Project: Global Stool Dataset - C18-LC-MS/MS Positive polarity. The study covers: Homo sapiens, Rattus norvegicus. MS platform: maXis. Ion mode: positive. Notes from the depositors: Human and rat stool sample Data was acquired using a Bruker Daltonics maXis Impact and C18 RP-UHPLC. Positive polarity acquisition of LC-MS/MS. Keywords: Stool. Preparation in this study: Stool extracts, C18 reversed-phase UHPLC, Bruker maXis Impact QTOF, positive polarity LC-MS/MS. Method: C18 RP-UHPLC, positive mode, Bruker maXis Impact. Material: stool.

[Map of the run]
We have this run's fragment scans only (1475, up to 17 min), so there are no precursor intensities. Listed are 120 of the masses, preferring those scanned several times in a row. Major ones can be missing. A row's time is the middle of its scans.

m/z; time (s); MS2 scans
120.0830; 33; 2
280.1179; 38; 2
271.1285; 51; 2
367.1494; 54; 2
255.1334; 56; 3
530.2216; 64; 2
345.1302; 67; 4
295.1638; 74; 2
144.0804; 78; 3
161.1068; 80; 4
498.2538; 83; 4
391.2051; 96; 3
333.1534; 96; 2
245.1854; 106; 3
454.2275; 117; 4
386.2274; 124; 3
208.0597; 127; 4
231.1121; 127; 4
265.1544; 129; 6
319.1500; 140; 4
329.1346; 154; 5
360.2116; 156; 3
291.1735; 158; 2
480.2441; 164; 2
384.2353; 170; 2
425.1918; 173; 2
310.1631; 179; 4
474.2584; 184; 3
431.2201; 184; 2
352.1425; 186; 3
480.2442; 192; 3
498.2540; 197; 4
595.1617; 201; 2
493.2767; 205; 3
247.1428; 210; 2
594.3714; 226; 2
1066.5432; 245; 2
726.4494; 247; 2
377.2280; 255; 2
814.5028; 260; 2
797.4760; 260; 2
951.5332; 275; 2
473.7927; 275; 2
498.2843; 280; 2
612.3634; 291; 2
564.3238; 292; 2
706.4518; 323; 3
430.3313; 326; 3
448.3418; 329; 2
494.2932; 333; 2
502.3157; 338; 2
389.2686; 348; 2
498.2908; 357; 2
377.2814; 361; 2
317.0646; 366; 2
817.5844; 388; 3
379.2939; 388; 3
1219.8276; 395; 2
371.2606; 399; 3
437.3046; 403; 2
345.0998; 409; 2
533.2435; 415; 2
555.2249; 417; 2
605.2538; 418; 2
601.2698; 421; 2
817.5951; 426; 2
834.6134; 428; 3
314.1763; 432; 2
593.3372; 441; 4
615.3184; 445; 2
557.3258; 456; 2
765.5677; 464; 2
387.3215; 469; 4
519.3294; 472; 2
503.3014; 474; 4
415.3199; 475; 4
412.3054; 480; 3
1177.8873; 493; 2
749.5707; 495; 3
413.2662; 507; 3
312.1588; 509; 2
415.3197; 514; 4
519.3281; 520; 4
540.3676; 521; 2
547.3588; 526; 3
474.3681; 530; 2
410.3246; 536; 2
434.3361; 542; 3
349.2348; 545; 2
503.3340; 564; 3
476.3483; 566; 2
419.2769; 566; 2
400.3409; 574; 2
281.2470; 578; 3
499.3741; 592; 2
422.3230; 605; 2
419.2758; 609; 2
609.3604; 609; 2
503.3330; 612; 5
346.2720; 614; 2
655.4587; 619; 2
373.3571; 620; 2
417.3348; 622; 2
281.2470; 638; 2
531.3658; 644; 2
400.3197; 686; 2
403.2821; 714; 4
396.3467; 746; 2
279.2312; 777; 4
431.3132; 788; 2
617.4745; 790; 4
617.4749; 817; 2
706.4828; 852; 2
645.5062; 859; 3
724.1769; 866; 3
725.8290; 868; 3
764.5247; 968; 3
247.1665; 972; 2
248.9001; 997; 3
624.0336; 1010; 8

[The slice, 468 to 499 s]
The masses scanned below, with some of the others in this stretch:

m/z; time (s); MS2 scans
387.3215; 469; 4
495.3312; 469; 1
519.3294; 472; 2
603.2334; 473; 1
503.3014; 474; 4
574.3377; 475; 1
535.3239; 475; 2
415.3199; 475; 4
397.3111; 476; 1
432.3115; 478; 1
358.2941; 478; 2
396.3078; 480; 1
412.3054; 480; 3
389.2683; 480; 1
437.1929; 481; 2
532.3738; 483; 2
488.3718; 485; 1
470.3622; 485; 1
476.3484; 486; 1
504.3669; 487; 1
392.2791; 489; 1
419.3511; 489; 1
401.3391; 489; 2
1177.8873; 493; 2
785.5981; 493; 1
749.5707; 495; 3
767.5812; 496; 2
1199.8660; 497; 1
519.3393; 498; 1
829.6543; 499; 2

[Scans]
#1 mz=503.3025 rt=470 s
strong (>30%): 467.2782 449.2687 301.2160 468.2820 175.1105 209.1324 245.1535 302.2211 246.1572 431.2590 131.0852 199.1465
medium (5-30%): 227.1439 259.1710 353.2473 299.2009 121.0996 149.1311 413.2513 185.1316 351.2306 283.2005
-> Neutral losses: 2 H2O to 467.2782, 3 H2O to 449.2687. Tentative formulas, best first: C29H43O7+, score 0.38. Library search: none.

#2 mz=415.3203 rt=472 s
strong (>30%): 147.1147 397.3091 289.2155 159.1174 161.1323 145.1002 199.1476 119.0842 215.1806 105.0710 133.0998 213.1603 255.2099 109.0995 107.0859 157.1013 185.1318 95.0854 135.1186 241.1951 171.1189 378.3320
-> Level 3: related to the [M+H-2H2O]+ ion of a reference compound, CC(CCCO)C1CCC2C3C(O)CC4CC(O)CCC4(C)C3CC(O)C12C, with +C3H4O (+56.0262 Da). Ion formula C27H43O3+. Treat the relationship as a lead only.
Fragment ions: 397.3091 = C27H41O2+ | 289.2155 = C19H29O2+ | 255.2099 = C19H27+ | 241.1951 = C18H25+ | 215.1806 = C16H23+ | 199.1476 = C15H19+ | 185.1318 = C14H17+ | 161.1323 = C12H17+ | 159.1174 = C12H15+ | 157.1013 = C12H13+ | 147.1147 = C11H15+ | 145.1002 = C11H13+ | 133.0998 = C10H13+ | 119.0842 = C9H11+ | 109.0995 = C8H13+ | 107.0859 = C8H11+ | 105.0710 = C8H9+ | 95.0854 = C7H11+

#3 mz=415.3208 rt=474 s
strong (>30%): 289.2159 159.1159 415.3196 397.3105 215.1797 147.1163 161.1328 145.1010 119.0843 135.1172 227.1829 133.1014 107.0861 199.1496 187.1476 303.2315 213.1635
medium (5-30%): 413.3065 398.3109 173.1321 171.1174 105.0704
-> The ion is C27H43O3+. (p = 1.00). Likely class: Steroids and steroid derivatives.
Fragment ions: 415.3196 = C27H43O3+ (precursor) | 397.3105 = C27H41O2+ | 303.2315 = C20H31O2+ | 289.2159 = C19H29O2+ | 215.1797 = C16H23+ | 213.1635 = C16H21+ | 199.1496 = C15H19+ | 187.1476 = C14H19+ | 173.1321 = C13H17+ | 171.1174 = C13H15+ | 161.1328 = C12H17+ | 159.1159 = C12H15+ | 147.1163 = C11H15+ | 145.1010 = C11H13+ | 135.1172 = C10H15+ | 133.1014 = C10H13+ | 119.0843 = C9H11+ | 107.0861 = C8H11+ | 105.0704 = C8H9+

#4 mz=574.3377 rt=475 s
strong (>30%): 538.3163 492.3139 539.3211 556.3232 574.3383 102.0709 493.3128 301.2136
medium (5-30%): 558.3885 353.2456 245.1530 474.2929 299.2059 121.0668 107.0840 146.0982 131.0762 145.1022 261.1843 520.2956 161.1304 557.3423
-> Neutral losses: H2O to 556.3232, 2 H2O to 538.3163. Formula: undetermined. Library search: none.

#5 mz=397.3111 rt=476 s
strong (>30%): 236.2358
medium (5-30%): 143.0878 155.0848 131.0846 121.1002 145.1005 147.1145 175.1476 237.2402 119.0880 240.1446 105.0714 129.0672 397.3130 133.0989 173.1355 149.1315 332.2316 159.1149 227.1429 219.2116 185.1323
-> The ion is C27H41O2+. This ion alone may not settle the call. Some main peaks are unassigned, so the spectrum may be mixed.

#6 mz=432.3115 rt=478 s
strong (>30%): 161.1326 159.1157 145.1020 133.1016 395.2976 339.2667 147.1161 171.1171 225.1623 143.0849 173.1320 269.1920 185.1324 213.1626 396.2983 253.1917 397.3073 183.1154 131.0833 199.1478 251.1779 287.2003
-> The ion is C26H42NO4+. (p = 0.97). Likely class: Steroids and steroid derivatives.
Fragment ions: 339.2667 = C24H35O+ | 287.2003 = C19H27O2+ | 269.1920 = C19H25O+ | 253.1917 = C19H25+ | 225.1623 = C17H21+ | 213.1626 = C16H21+ | 199.1478 = C15H19+ | 185.1324 = C14H17+ | 183.1154 = C14H15+ | 173.1320 = C13H17+ | 171.1171 = C13H15+ | 161.1326 = C12H17+ | 159.1157 = C12H15+ | 147.1161 = C11H15+ | 145.1020 = C11H13+ | 143.0849 = C11H11+ | 133.1016 = C10H13+
Chance of each structure for C26H41NO4 [M+H]+: 0.24 CC(CCC(=O)NCC(=O)O)C1CCC2C3CC=C4CC(O)CCC4(C)C3CCC12C | 0.76 not listed

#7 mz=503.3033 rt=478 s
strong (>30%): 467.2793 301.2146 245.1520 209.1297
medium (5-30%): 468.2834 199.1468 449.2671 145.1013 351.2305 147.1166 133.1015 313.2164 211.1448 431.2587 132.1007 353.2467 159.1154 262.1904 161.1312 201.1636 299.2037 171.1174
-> Neutral losses: 2 H2O to 467.2793, 3 H2O to 449.2671. Formula: undetermined. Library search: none.

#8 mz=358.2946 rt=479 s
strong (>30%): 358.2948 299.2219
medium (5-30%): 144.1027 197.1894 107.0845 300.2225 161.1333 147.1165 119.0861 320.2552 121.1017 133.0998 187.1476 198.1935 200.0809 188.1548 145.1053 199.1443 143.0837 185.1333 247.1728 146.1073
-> The ion is C20H40NO4+. This scan alone may not settle the call. (p = 0.92).
Fragment ions: 358.2948 = C20H40NO4+ (precursor) | 299.2219 = C17H31O4+ | 197.1894 = C13H25O+ | 187.1476 = C14H19+ | 185.1333 = C14H17+ | 161.1333 = C12H17+ | 147.1165 = C11H15+ | 144.1027 = C7H14NO2+ | 143.0837 = C11H11+ | 133.0998 = C10H13+ | 121.1017 = C9H13+ | 119.0861 = C9H11+ | 107.0845 = C8H11+

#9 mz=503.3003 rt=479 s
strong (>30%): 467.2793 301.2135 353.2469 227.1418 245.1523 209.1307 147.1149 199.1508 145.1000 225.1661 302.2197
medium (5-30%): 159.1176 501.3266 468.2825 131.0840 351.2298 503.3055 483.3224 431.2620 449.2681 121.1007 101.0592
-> Best ion formula, uncertain: C29H43O7+. (p = 0.52).
Fragment ions: 503.3055 = C29H43O7+ (precursor) | 467.2793 = C29H39O5+ | 449.2681 = C29H37O4+ | 431.2620 = C29H35O3+ | 353.2469 = C24H33O2+ | 351.2298 = C24H31O2+ | 301.2135 = C20H29O2+ | 245.1523 = C16H21O2+ | 227.1418 = C16H19O+ | 225.1661 = C17H21+ | 209.1307 = C16H17+ | 159.1176 = C12H15+ | 147.1149 = C11H15+ | 145.1000 = C11H13+ | 131.0840 = C10H11+ | 121.1007 = C9H13+ | 101.0592 = C5H9O2+

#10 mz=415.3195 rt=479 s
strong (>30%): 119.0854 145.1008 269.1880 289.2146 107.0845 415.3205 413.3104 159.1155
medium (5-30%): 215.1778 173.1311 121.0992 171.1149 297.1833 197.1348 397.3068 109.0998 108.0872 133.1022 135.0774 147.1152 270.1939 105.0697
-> Best ion formula, uncertain: C27H43O3+. (p = 0.85). Likely class: Steroids and steroid derivatives.
Fragment ions: 415.3205 = C27H43O3+ (precursor) | 397.3068 = C27H41O2+ | 289.2146 = C19H29O2+ | 269.1880 = C19H25O+ | 215.1778 = C16H23+ | 173.1311 = C13H17+ | 171.1149 = C13H15+ | 159.1155 = C12H15+ | 147.1152 = C11H15+ | 145.1008 = C11H13+ | 133.1022 = C10H13+ | 121.0992 = C9H13+ | 119.0854 = C9H11+ | 109.0998 = C8H13+ | 107.0845 = C8H11+ | 105.0697 = C8H9+

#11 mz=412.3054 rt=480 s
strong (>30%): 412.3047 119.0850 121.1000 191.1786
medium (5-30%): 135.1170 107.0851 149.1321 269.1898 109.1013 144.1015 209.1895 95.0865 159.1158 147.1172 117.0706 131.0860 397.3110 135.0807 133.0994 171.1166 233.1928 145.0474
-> Best ion formula, uncertain: C23H42NO5+. This scan alone may not settle the call. (p = 0.80).
Fragment ions: 412.3047 = C23H42NO5+ (precursor) | 209.1895 = C14H25O+ | 191.1786 = C14H23+ | 171.1166 = C13H15+ | 159.1158 = C12H15+ | 149.1321 = C11H17+ | 147.1172 = C11H15+ | 145.0474 = C6H9O4+ | 144.1015 = C7H14NO2+ | 135.1170 = C10H15+ | 135.0807 = C9H11O+ | 133.0994 = C10H13+ | 131.0860 = C10H11+ | 121.1000 = C9H13+ | 119.0850 = C9H11+ | 117.0706 = C9H9+ | 109.1013 = C8H13+ | 107.0851 = C8H11+ | 95.0865 = C7H11+

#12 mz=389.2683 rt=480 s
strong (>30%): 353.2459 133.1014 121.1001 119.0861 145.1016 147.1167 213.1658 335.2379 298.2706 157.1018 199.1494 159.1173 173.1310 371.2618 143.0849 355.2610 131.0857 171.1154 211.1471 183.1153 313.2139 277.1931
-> C24H36O4, [M+H]+: CC(CCC(=O)O)C1CCC2C3C(=O)CC4CC(=O)CCC4(C)C3CCC12C or an isomer (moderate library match).
Fragment ions: 371.2618 = C24H35O3+ | 353.2459 = C24H33O2+ | 335.2379 = C24H31O+ | 313.2139 = C21H29O2+ | 277.1931 = C21H25+ | 213.1658 = C16H21+ | 211.1471 = C16H19+ | 199.1494 = C15H19+ | 183.1153 = C14H15+ | 173.1310 = C13H17+ | 171.1154 = C13H15+ | 159.1173 = C12H15+ | 157.1018 = C12H13+ | 147.1167 = C11H15+ | 145.1016 = C11H13+ | 143.0849 = C11H11+ | 133.1014 = C10H13+ | 131.0857 = C10H11+ | 121.1001 = C9H13+ | 119.0861 = C9H11+

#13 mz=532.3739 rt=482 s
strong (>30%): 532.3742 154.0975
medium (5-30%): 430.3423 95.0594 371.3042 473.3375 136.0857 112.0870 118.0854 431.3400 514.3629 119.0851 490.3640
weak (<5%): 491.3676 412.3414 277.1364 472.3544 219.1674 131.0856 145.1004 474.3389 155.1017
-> Best ion formula, uncertain: C30H50N3O5+. (p = 0.52).
Fragment ions: 532.3742 = C30H50N3O5+ (precursor) | 514.3629 = C30H48N3O4+ | 490.3640 = C28H48N3O4+ | 473.3375 = C28H45N2O4+ | 472.3544 = C28H46N3O3+ | 430.3423 = C26H44N3O2+ | 412.3414 = C24H46NO4+ | 371.3042 = C24H39N2O+ | 219.1674 = C10H23N2O3+ | 154.0975 = C7H12N3O+ | 145.1004 = C11H13+ | 136.0857 = C7H10N3+ | 131.0856 = C10H11+ | 119.0851 = C9H11+ | 118.0854 = C5H12NO2+ | 112.0870 = C5H10N3+ | 95.0594 = C5H7N2+

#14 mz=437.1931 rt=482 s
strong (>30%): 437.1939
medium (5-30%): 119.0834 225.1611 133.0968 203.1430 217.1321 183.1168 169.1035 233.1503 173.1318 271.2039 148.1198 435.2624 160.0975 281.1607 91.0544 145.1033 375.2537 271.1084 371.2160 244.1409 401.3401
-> Best ion formula, uncertain: C24H30NaO6+. This scan alone may not settle the call.

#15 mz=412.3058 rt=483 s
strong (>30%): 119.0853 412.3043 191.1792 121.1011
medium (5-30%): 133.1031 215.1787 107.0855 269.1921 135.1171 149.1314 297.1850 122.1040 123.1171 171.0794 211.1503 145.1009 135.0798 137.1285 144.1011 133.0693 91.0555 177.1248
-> Best ion formula, uncertain: C23H42NO5+. This scan alone may not settle the call. (p = 0.80).
Fragment ions: 412.3043 = C23H42NO5+ (precursor) | 215.1787 = C16H23+ | 211.1503 = C16H19+ | 191.1792 = C14H23+ | 171.0794 = C12H11O+ | 149.1314 = C11H17+ | 145.1009 = C11H13+ | 144.1011 = C7H14NO2+ | 135.1171 = C10H15+ | 135.0798 = C9H11O+ | 123.1171 = C9H15+ | 121.1011 = C9H13+ | 119.0853 = C9H11+ | 107.0855 = C8H11+ | 91.0555 = C7H7+

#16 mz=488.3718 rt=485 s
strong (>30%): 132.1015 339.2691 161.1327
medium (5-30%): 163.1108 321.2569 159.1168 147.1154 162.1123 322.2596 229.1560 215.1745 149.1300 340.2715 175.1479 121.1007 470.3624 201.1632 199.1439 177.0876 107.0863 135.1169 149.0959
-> The ion is C30H50NO4+. (p = 0.99). Likely class: Steroids and steroid derivatives.
Fragment ions: 470.3624 = C30H48NO3+ | 339.2691 = C24H35O+ | 229.1560 = C16H21O+ | 201.1632 = C15H21+ | 175.1479 = C13H19+ | 163.1108 = C11H15O+ | 162.1123 = C7H16NO3+ | 161.1327 = C12H17+ | 159.1168 = C12H15+ | 149.0959 = C10H13O+ | 147.1154 = C11H15+ | 135.1169 = C10H15+ | 132.1015 = C6H14NO2+ | 121.1007 = C9H13+ | 107.0863 = C8H11+

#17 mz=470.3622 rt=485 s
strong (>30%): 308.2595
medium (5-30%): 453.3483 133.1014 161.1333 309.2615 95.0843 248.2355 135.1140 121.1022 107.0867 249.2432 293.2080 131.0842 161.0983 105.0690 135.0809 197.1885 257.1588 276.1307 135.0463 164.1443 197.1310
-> Best ion formula, uncertain: C30H48NO3+. (p = 0.53).
Fragment ions: 308.2595 = C19H34NO2+ | 293.2080 = C18H29O3+ | 248.2355 = C17H30N+ | 197.1885 = C13H25O+ | 197.1310 = C15H17+ | 164.1443 = C11H18N+ | 161.1333 = C12H17+ | 135.0809 = C9H11O+ | 133.1014 = C10H13+ | 131.0842 = C10H11+ | 121.1022 = C9H13+ | 107.0867 = C8H11+ | 105.0690 = C8H9+ | 95.0843 = C7H11+

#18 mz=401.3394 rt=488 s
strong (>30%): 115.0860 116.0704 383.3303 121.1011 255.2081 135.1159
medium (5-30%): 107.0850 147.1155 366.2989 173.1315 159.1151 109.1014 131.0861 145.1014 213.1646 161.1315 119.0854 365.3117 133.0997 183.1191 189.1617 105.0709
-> Best ion formula, uncertain: C27H45O2+. (p = 0.84). Likely class: Steroids and steroid derivatives.
Fragment ions: 383.3303 = C27H43O+ | 255.2081 = C19H27+ | 213.1646 = C16H21+ | 189.1617 = C14H21+ | 173.1315 = C13H17+ | 161.1315 = C12H17+ | 159.1151 = C12H15+ | 147.1155 = C11H15+ | 145.1014 = C11H13+ | 135.1159 = C10H15+ | 133.0997 = C10H13+ | 131.0861 = C10H11+ | 121.1011 = C9H13+ | 119.0854 = C9H11+ | 109.1014 = C8H13+ | 107.0850 = C8H11+ | 105.0709 = C8H9+

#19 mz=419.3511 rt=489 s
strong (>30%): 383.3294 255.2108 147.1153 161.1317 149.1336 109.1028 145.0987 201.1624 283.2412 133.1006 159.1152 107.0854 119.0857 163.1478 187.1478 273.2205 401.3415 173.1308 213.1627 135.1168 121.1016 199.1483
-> The ion is C27H47O3+. (p = 1.00). Likely class: Steroids and steroid derivatives.
Fragment ions: 401.3415 = C27H45O2+ | 383.3294 = C27H43O+ | 273.2205 = C19H29O+ | 213.1627 = C16H21+ | 201.1624 = C15H21+ | 199.1483 = C15H19+ | 187.1478 = C14H19+ | 173.1308 = C13H17+ | 163.1478 = C12H19+ | 161.1317 = C12H17+ | 159.1152 = C12H15+ | 149.1336 = C11H17+ | 147.1153 = C11H15+ | 135.1168 = C10H15+ | 133.1006 = C10H13+ | 121.1016 = C9H13+ | 119.0857 = C9H11+ | 109.1028 = C8H13+ | 107.0854 = C8H11+

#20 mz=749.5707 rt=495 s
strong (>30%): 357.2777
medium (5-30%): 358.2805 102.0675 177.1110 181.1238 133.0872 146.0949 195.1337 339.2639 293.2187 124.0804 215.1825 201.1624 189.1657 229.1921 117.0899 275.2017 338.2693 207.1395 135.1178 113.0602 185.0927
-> Best ion formula, uncertain: C48H77O6+. This scan alone may not settle the call. (p = 0.77).
Fragment ions: 357.2777 = C24H37O2+ | 339.2639 = C24H35O+ | 275.2017 = C18H27O2+ | 229.1921 = C17H25+ | 207.1395 = C13H19O2+ | 201.1624 = C15H21+ | 189.1657 = C14H21+ | 181.1238 = C11H17O2+ | 135.1178 = C10H15+ | 117.0899 = C6H13O2+ | 113.0602 = C6H9O2+

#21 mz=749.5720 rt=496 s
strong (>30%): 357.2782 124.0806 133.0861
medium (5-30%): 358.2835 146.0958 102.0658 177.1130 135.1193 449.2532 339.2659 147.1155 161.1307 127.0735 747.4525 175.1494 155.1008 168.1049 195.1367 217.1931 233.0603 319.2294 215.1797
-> Best ion formula, uncertain: C48H77O6+. (p = 0.56).
Fragment ions: 357.2782 = C24H37O2+ | 339.2659 = C24H35O+ | 319.2294 = C20H31O3+ | 233.0603 = C16H9O2+ | 217.1931 = C16H25+ | 215.1797 = C16H23+ | 195.1367 = C12H19O2+ | 175.1494 = C13H19+ | 161.1307 = C12H17+ | 147.1155 = C11H15+ | 127.0735 = C7H11O2+

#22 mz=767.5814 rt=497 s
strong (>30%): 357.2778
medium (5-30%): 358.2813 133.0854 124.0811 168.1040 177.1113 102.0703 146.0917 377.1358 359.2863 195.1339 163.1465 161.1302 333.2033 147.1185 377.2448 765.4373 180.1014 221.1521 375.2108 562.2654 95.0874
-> Best ion formula, uncertain: C48H79O7+. (p = 0.59).
Fragment ions: 377.2448 = C26H33O2+ | 375.2108 = C29H27+ | 357.2778 = C24H37O2+ | 333.2033 = C20H29O4+ | 221.1521 = C14H21O2+ | 163.1465 = C12H19+

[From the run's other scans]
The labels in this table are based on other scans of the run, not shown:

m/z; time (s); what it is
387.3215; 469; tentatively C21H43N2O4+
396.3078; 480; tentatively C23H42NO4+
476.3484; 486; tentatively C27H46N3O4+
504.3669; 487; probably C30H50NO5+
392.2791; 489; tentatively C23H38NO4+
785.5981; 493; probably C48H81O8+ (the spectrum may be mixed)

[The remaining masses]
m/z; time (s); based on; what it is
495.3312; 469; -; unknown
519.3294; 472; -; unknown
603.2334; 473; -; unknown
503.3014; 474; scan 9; tentatively C29H43O7+
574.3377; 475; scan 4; unknown
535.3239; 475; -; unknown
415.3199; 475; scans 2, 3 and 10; C27H43O3+
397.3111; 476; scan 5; probably C27H41O2+ (the spectrum may be mixed)
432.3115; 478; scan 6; C26H42NO4+
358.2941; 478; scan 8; probably C20H40NO4+
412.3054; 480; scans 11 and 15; tentatively C23H42NO5+
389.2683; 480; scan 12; tentatively CC(CCC(=O)O)C1CCC2C3C(=O)CC4CC(=O)CCC4(C)C3CCC12C or an isomer, C24H36O4 [M+H]+
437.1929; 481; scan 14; tentatively C24H30NaO6+
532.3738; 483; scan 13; tentatively C30H50N3O5+
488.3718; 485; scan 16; C30H50NO4+
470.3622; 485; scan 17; tentatively C30H48NO3+
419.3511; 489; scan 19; C27H47O3+
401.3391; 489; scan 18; tentatively C27H45O2+
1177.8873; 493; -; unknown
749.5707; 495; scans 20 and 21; tentatively C48H77O6+
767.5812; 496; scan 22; tentatively C48H79O7+
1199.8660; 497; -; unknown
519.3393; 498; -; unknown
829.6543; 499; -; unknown